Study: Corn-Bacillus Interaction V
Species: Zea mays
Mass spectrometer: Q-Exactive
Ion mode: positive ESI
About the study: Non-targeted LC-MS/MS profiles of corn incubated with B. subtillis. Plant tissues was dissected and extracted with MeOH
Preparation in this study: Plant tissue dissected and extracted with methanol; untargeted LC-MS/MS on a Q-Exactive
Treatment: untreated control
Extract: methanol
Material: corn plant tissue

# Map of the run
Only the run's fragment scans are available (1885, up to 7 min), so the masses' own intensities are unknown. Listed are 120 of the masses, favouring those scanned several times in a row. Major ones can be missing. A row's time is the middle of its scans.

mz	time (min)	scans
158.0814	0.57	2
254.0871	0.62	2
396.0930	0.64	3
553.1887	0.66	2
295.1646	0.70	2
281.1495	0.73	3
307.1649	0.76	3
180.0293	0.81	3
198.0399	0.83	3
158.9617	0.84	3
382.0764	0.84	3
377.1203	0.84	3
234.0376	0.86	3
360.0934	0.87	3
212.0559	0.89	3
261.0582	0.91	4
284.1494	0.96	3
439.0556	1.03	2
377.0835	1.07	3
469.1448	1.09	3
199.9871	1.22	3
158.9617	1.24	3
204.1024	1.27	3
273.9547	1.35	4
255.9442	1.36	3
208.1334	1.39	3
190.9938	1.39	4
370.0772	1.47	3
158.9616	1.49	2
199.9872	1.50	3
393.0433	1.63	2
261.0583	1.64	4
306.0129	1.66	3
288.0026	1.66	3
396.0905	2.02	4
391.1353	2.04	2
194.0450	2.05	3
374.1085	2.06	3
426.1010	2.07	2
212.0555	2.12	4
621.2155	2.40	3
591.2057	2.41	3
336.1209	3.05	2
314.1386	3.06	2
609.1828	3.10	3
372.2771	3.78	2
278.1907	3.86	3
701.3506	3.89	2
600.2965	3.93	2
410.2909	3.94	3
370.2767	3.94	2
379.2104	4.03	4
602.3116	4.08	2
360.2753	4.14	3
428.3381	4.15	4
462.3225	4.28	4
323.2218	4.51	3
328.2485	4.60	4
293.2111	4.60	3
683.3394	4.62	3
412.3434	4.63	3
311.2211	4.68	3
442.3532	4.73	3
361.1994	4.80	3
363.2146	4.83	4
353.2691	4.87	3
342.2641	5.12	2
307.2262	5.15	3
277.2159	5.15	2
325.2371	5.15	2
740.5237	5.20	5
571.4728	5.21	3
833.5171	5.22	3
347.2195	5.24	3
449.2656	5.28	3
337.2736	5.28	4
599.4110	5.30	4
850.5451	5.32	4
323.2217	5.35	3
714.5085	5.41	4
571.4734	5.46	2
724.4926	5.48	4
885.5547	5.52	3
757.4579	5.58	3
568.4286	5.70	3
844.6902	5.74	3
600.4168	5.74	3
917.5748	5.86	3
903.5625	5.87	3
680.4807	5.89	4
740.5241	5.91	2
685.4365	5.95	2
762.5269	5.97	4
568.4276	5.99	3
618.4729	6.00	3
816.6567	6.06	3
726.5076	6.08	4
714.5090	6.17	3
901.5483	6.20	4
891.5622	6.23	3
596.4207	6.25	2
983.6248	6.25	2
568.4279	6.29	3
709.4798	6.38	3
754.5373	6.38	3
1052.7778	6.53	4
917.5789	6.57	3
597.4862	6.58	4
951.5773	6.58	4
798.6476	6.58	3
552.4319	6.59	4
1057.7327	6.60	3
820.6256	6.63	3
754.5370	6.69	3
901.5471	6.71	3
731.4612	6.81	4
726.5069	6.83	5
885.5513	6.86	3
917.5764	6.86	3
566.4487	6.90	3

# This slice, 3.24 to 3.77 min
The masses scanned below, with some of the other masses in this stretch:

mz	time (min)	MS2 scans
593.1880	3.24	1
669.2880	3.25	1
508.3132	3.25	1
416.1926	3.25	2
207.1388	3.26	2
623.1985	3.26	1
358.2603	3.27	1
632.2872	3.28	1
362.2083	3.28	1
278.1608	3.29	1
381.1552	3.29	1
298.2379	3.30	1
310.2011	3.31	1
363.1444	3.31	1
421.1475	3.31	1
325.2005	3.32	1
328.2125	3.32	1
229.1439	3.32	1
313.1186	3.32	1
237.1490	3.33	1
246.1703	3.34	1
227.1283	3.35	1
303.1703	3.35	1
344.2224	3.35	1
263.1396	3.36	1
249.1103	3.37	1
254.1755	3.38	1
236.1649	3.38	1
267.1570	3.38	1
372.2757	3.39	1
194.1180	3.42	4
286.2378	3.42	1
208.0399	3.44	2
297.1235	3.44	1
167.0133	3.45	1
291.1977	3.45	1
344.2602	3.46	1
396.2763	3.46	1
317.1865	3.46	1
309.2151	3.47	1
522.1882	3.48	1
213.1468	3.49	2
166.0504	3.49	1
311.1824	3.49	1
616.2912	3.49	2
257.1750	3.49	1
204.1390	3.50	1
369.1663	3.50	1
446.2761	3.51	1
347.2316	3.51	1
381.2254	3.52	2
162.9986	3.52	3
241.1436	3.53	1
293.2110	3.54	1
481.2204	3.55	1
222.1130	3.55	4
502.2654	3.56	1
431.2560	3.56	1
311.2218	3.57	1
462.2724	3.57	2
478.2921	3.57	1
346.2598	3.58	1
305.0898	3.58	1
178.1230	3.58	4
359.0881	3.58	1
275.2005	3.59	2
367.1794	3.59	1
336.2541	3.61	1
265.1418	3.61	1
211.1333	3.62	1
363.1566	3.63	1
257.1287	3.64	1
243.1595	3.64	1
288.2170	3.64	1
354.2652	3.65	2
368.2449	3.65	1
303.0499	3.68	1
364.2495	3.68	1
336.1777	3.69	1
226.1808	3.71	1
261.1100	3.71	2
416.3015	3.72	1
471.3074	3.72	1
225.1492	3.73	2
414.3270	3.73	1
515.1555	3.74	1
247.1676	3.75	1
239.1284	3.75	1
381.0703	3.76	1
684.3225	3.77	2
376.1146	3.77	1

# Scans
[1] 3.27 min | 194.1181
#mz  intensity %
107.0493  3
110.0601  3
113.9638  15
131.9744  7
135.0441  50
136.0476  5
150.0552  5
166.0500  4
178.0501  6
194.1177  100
Losses from the precursor: C3H9N to 135.0441. Tentative composition C11H16NO2+.

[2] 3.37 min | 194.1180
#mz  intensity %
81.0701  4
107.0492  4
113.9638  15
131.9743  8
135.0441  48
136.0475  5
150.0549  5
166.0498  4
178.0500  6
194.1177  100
Losses from the precursor: C3H9N to 135.0441. Likely formula C11H15NO2 ([M+H]+, ion C11H16NO2+).

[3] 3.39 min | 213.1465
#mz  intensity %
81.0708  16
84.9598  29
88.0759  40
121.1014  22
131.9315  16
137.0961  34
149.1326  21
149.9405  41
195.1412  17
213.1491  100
Tentative composition C12H21O3+.

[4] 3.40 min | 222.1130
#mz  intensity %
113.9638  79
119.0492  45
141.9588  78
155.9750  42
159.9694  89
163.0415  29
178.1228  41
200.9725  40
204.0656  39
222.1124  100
Losses from the precursor: CO2 to 178.1228. Ion formula C12H16NO3+; adduct and structure open. This scan alone may not settle the call. Some main peaks are unassigned, so the spectrum may be mixed.

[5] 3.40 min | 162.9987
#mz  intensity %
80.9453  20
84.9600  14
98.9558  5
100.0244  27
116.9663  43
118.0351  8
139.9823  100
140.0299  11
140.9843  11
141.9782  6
Likely inorganic or metal-containing ion.

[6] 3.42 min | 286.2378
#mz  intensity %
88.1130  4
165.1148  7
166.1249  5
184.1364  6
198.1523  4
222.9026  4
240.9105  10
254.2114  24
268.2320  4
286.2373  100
Losses from the precursor: CH4O to 254.2114. Tentative composition C16H32NO3+. May be an in-source fragment.

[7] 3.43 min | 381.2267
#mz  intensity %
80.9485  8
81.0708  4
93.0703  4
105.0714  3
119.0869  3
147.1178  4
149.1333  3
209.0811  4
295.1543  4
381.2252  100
Tentative composition C21H33O6+. This scan alone may not settle the call.

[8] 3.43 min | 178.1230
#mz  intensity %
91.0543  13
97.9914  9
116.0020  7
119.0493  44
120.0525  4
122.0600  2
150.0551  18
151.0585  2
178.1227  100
Ion formula C11H16NO+; adduct and structure open.

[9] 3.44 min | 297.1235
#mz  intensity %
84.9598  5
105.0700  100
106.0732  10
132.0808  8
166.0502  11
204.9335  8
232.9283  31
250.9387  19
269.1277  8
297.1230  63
Tentative composition C17H17N2O3+.
Structure candidates, most likely first: CCc1cc(=O)oc2nc(CCc3ccccc3)[nH]c(=O)c12 as [M+H]+: 0.05; COc1cc2c(cc1O)N=CC1CC3C=CC=CC3N1C2=O as [M+H]+: 0.04; O=C(O)C1=CC(=CC=NCCc2ccccc2)CC(C(=O)O)N1 as [M+H-H2O]+: 0.04; something else: 0.87

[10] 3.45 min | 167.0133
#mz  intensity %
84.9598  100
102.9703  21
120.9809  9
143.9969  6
Likely inorganic or metal-containing ion.

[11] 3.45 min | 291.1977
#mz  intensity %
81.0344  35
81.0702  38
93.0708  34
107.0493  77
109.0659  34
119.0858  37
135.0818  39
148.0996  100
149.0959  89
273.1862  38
Losses from the precursor: H2O to 273.1862. Small ions: 119.0858 C9H11+, 109.0659 C7H9O+, 93.0708 C7H9+, 81.0702 C6H9+, 81.0344 C5H5O+. No confident formula. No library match.

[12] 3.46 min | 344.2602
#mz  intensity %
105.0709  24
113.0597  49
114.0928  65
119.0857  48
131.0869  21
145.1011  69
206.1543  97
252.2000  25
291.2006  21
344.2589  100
Tentative composition C22H34NO2+.

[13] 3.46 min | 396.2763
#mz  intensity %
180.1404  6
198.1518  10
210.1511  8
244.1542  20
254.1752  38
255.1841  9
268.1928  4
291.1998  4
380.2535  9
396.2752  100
Tentative composition C22H38NO5+. This scan alone may not settle the call.

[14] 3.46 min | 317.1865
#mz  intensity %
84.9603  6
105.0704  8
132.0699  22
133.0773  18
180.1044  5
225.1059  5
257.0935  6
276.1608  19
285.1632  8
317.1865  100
Tentative composition C18H25N2O3+. This scan alone may not settle the call.

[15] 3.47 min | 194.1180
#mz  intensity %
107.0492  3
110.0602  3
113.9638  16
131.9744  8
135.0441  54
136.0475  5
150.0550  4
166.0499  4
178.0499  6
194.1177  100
Losses from the precursor: C3H9N to 135.0441. Tentative composition C11H16NO2+.

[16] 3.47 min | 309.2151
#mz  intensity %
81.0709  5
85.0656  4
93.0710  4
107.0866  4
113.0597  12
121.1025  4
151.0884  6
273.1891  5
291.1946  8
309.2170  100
Small ions: 107.0866 C8H11+, 93.0710 C7H9+, 85.0656 C5H9O+, 81.0709 C6H9+. No confident formula. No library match.

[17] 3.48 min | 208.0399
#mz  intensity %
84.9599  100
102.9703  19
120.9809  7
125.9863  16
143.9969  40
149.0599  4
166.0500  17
Probably not a sample metabolite as such: calcium adduct ion, CaC7H10N3O2+. This scan alone may not settle the call.

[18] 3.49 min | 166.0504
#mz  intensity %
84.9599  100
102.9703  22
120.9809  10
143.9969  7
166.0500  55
Probably not a sample metabolite as such: calcium adduct ion, CaC2H12N3O3+.

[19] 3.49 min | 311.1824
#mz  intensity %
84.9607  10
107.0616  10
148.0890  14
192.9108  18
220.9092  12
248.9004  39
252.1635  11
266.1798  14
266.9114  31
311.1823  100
No confident formula. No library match.

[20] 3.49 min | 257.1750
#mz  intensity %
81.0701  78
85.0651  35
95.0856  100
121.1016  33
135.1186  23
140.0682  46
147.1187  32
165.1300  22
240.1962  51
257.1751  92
Tentative composition C14H25O4+. Another ion of the same compound would help confirm this.

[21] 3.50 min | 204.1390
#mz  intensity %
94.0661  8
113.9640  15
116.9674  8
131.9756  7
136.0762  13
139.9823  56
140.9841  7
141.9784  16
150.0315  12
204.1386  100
Losses from the precursor: C5H8 to 136.0762. Tentative composition C13H18NO+. This spectrum alone may not be enough to confirm it.

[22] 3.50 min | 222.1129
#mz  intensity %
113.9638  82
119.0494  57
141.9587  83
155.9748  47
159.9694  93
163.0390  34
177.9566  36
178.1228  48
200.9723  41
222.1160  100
Losses from the precursor: CO2 to 178.1228, C3H9N to 163.0390. No confident formula. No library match.

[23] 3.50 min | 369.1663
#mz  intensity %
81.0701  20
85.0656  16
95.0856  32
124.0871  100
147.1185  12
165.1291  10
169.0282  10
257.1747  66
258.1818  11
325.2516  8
Tentative composition C20H26NaO5+. Another ion of the same compound would help confirm this.

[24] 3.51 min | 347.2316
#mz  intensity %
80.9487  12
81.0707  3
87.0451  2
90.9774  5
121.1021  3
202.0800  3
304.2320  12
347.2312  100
Small ions: 121.1021 C9H13+, 87.0451 C4H7O2+, 81.0707 C6H9+. No confident formula. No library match.

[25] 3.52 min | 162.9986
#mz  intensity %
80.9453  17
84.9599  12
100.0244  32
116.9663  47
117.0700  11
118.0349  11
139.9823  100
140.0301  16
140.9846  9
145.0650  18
Likely inorganic or metal-containing ion.

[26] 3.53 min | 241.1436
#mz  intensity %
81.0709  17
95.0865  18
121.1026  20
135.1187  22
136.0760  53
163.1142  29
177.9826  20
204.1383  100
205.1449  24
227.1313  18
Losses from the precursor: C6H10O4 to 95.0865. Ion formula C13H21O4+; adduct and structure open. This scan alone may not settle the call. Some main peaks are unassigned, so the spectrum may be mixed.

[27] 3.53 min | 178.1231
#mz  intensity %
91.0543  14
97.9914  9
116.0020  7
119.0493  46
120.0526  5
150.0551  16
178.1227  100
Ion formula C11H16NO+; adduct and structure open.

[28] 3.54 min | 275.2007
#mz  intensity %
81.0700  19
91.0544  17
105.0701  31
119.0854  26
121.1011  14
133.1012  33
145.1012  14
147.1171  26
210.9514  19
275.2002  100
Ion formula C18H27O2+; adduct and structure open. Class: Fatty Acyls.

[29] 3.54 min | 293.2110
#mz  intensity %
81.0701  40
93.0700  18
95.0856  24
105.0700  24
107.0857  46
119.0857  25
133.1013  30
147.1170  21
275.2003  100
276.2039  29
Ion formula C18H29O3+; adduct and structure open. Class: Fatty Acyls.

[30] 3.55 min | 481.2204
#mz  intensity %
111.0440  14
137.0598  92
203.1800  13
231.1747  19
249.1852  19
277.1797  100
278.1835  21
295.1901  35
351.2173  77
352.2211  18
No confident formula. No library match.

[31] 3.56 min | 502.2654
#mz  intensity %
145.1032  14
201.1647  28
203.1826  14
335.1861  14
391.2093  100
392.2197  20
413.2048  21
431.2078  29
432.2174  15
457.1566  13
Tentative composition C24H40NO10+.

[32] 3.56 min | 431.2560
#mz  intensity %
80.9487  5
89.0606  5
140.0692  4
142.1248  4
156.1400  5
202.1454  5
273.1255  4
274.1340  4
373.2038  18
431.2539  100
Small ions: 89.0606 C4H9O2+. No confident formula. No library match.

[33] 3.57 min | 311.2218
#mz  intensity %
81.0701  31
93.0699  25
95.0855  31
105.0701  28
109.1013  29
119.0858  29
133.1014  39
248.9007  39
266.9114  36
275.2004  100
Ion formula C18H31O4+; adduct and structure open.

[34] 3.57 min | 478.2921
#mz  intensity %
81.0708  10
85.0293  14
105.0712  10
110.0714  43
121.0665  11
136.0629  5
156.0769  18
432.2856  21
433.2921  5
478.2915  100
Losses from the precursor: CH2O2 to 432.2856. Small ions: 85.0293 C4H5O2+, 81.0708 C6H9+. No confident formula. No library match. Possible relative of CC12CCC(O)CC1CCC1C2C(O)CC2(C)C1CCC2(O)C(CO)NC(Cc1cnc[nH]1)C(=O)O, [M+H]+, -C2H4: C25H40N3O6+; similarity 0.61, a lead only.

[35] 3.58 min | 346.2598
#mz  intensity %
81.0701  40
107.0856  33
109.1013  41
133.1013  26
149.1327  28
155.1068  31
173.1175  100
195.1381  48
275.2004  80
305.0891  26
Likely formula C18H32O5 ([M+NH4]+, ion C18H36NO5+). Class: Fatty Acyls.

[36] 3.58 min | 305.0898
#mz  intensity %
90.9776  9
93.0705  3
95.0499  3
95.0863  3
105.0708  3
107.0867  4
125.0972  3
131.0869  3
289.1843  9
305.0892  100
Tentative composition C16H14N2NaO3+. This scan alone may not settle the call.

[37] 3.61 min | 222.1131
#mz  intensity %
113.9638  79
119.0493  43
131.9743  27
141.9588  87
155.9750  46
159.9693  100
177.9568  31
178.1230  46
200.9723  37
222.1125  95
Losses from the precursor: CO2 to 178.1230. Tentative composition C12H16NO3+. This scan alone may not settle the call. Some main peaks are unassigned, so the spectrum may be mixed.

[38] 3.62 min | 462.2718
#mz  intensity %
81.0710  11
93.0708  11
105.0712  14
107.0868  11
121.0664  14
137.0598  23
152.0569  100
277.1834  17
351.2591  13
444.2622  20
Losses from the precursor: H2O to 444.2622. Small ions: 93.0708 C7H9+, 81.0710 C6H9+. No confident formula. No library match.

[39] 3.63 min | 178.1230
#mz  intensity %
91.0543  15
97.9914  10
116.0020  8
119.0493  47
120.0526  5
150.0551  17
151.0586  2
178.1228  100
Ion formula C11H16NO+; adduct and structure open.

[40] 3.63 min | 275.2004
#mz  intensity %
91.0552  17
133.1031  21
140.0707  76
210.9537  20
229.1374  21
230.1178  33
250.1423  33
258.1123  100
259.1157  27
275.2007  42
Ion formula C18H27O2+; adduct and structure open. This scan alone may not settle the call. Some main peaks are unassigned, so the spectrum may be mixed.

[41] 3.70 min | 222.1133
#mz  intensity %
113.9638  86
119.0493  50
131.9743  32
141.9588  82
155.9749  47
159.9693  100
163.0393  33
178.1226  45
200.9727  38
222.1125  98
Losses from the precursor: CO2 to 178.1226, C3H9N to 163.0393. Tentative composition C12H16NO3+. This scan alone may not settle the call. Some main peaks are unassigned, so the spectrum may be mixed.

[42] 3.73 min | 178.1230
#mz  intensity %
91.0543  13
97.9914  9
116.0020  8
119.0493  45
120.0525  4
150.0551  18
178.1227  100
Ion formula C11H16NO+; adduct and structure open.

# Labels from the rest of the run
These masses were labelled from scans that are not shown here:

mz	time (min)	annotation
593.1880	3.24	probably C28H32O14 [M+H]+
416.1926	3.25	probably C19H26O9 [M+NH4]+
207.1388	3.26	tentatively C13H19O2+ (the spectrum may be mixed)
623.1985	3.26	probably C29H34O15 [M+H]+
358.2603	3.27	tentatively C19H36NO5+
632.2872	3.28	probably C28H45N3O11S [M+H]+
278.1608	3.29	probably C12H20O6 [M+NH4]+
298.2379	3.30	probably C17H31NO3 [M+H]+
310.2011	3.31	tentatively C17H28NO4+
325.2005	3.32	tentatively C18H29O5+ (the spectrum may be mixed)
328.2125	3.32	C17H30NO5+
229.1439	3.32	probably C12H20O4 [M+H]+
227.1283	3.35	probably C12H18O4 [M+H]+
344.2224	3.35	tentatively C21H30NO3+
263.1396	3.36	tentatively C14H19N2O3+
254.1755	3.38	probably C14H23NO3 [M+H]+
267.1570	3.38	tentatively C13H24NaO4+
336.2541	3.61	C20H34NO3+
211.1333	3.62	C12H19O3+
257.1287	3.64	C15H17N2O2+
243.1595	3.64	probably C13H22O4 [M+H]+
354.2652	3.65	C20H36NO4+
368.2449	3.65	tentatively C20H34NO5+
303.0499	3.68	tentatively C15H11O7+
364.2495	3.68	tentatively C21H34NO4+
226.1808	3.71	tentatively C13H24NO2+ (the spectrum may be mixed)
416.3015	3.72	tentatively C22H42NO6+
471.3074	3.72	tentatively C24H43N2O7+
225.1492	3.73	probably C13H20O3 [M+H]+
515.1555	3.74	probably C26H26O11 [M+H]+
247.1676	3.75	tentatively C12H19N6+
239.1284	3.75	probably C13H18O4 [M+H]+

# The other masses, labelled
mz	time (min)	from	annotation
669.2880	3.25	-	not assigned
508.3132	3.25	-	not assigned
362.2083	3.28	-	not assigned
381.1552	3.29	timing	probably [M+H-H2O]+ of the molecule that gives 416.1926 (C19H26O9)
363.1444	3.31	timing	probably [M+H-2H2O]+ of the molecule that gives 416.1926 (C19H26O9)
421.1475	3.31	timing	probably [M+Na]+ of the molecule that gives 416.1926 (C19H26O9)
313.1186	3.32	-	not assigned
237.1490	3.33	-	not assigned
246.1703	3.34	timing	probably [M+NH4]+ of the molecule that gives 229.1439 (C12H20O4)
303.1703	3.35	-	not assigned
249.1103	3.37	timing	probably [M+Na]+ of the molecule that gives 227.1283 (C12H18O4)
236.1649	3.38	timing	probably [M+H-H2O]+ of the molecule that gives 254.1755 (C14H23NO3)
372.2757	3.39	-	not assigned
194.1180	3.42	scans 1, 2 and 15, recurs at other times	probably C11H15NO2 [M+H]+ (perhaps background, or a peak's tail)
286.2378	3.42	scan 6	tentatively C16H32NO3+
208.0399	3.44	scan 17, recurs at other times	probably a calcium adduct ion (perhaps background, or a peak's tail)
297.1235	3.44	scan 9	tentatively C17H17N2O3+
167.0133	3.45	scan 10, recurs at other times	probably an inorganic or metal-containing ion (perhaps background, or a peak's tail)
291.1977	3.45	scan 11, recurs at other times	not assigned (perhaps background, or a peak's tail)
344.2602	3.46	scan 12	tentatively C22H34NO2+
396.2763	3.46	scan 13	tentatively C22H38NO5+
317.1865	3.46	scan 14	tentatively C18H25N2O3+
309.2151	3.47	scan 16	not assigned
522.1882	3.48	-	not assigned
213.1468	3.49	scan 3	tentatively C12H21O3+
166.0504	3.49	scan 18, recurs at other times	probably a calcium adduct ion (perhaps background, or a peak's tail)
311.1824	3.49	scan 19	not assigned
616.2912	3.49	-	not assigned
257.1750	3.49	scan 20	tentatively C14H25O4+
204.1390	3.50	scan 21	tentatively C13H18NO+
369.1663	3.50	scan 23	tentatively C20H26NaO5+
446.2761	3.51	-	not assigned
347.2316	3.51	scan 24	not assigned
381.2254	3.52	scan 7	tentatively C21H33O6+
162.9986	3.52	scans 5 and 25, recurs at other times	probably an inorganic or metal-containing ion (perhaps background, or a peak's tail)
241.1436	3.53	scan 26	probably C13H21O4+ (the spectrum may be mixed)
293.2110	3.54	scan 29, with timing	probably [M+H-2H2O]+ of the molecule that gives 346.2598 (C18H32O5)
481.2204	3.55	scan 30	not assigned
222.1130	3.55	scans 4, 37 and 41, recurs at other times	probably C12H16NO3+ (the spectrum may be mixed) (perhaps background, or a peak's tail)
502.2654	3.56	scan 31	tentatively C24H40NO10+
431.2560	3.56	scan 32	not assigned
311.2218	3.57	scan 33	C18H31O4+
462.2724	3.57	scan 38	not assigned
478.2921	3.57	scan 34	not assigned
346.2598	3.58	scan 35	probably C18H32O5 [M+NH4]+
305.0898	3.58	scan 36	tentatively C16H14N2NaO3+
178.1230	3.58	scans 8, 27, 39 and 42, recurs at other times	C11H16NO+ (perhaps background, or a peak's tail)
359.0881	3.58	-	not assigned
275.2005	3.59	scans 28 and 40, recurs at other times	C18H27O2+ (perhaps background, or a peak's tail)
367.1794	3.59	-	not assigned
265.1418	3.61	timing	probably [M+Na]+ of the molecule that gives 243.1595 (C13H22O4)
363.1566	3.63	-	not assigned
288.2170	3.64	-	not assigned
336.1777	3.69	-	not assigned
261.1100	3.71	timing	probably [M+Na]+ of the molecule that gives 239.1284 (C13H18O4)
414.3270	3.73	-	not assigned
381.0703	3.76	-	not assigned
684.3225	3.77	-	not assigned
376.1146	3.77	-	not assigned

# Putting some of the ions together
- At 3.25 min, 4 masses probably come from one molecule, C19H26O9: 416.1926 [M+NH4]+, 421.1475 [M+Na]+, 381.1552 [M+H-H2O]+ and 363.1444 [M+H-2H2O]+.
- At 3.32 min, 2 masses probably come from one molecule, C12H20O4: 229.1439 [M+H]+ and 246.1703 [M+NH4]+.
- At 3.35 min, 2 masses probably come from one molecule, C12H18O4: 227.1283 [M+H]+ and 249.1103 [M+Na]+.
- At 3.38 min, 2 masses probably come from one molecule, C14H23NO3: 254.1755 [M+H]+ and 236.1649 [M+H-H2O]+.
- At 3.58 min, 2 masses probably come from one molecule, C18H32O5: 346.2598 [M+NH4]+ and 293.2110 [M+H-2H2O]+.
- At 3.64 min, 2 masses probably come from one molecule, C13H22O4: 243.1595 [M+H]+ and 265.1418 [M+Na]+.
- At 3.75 min, 2 masses probably come from one molecule, C13H18O4: 239.1284 [M+H]+ and 261.1100 [M+Na]+.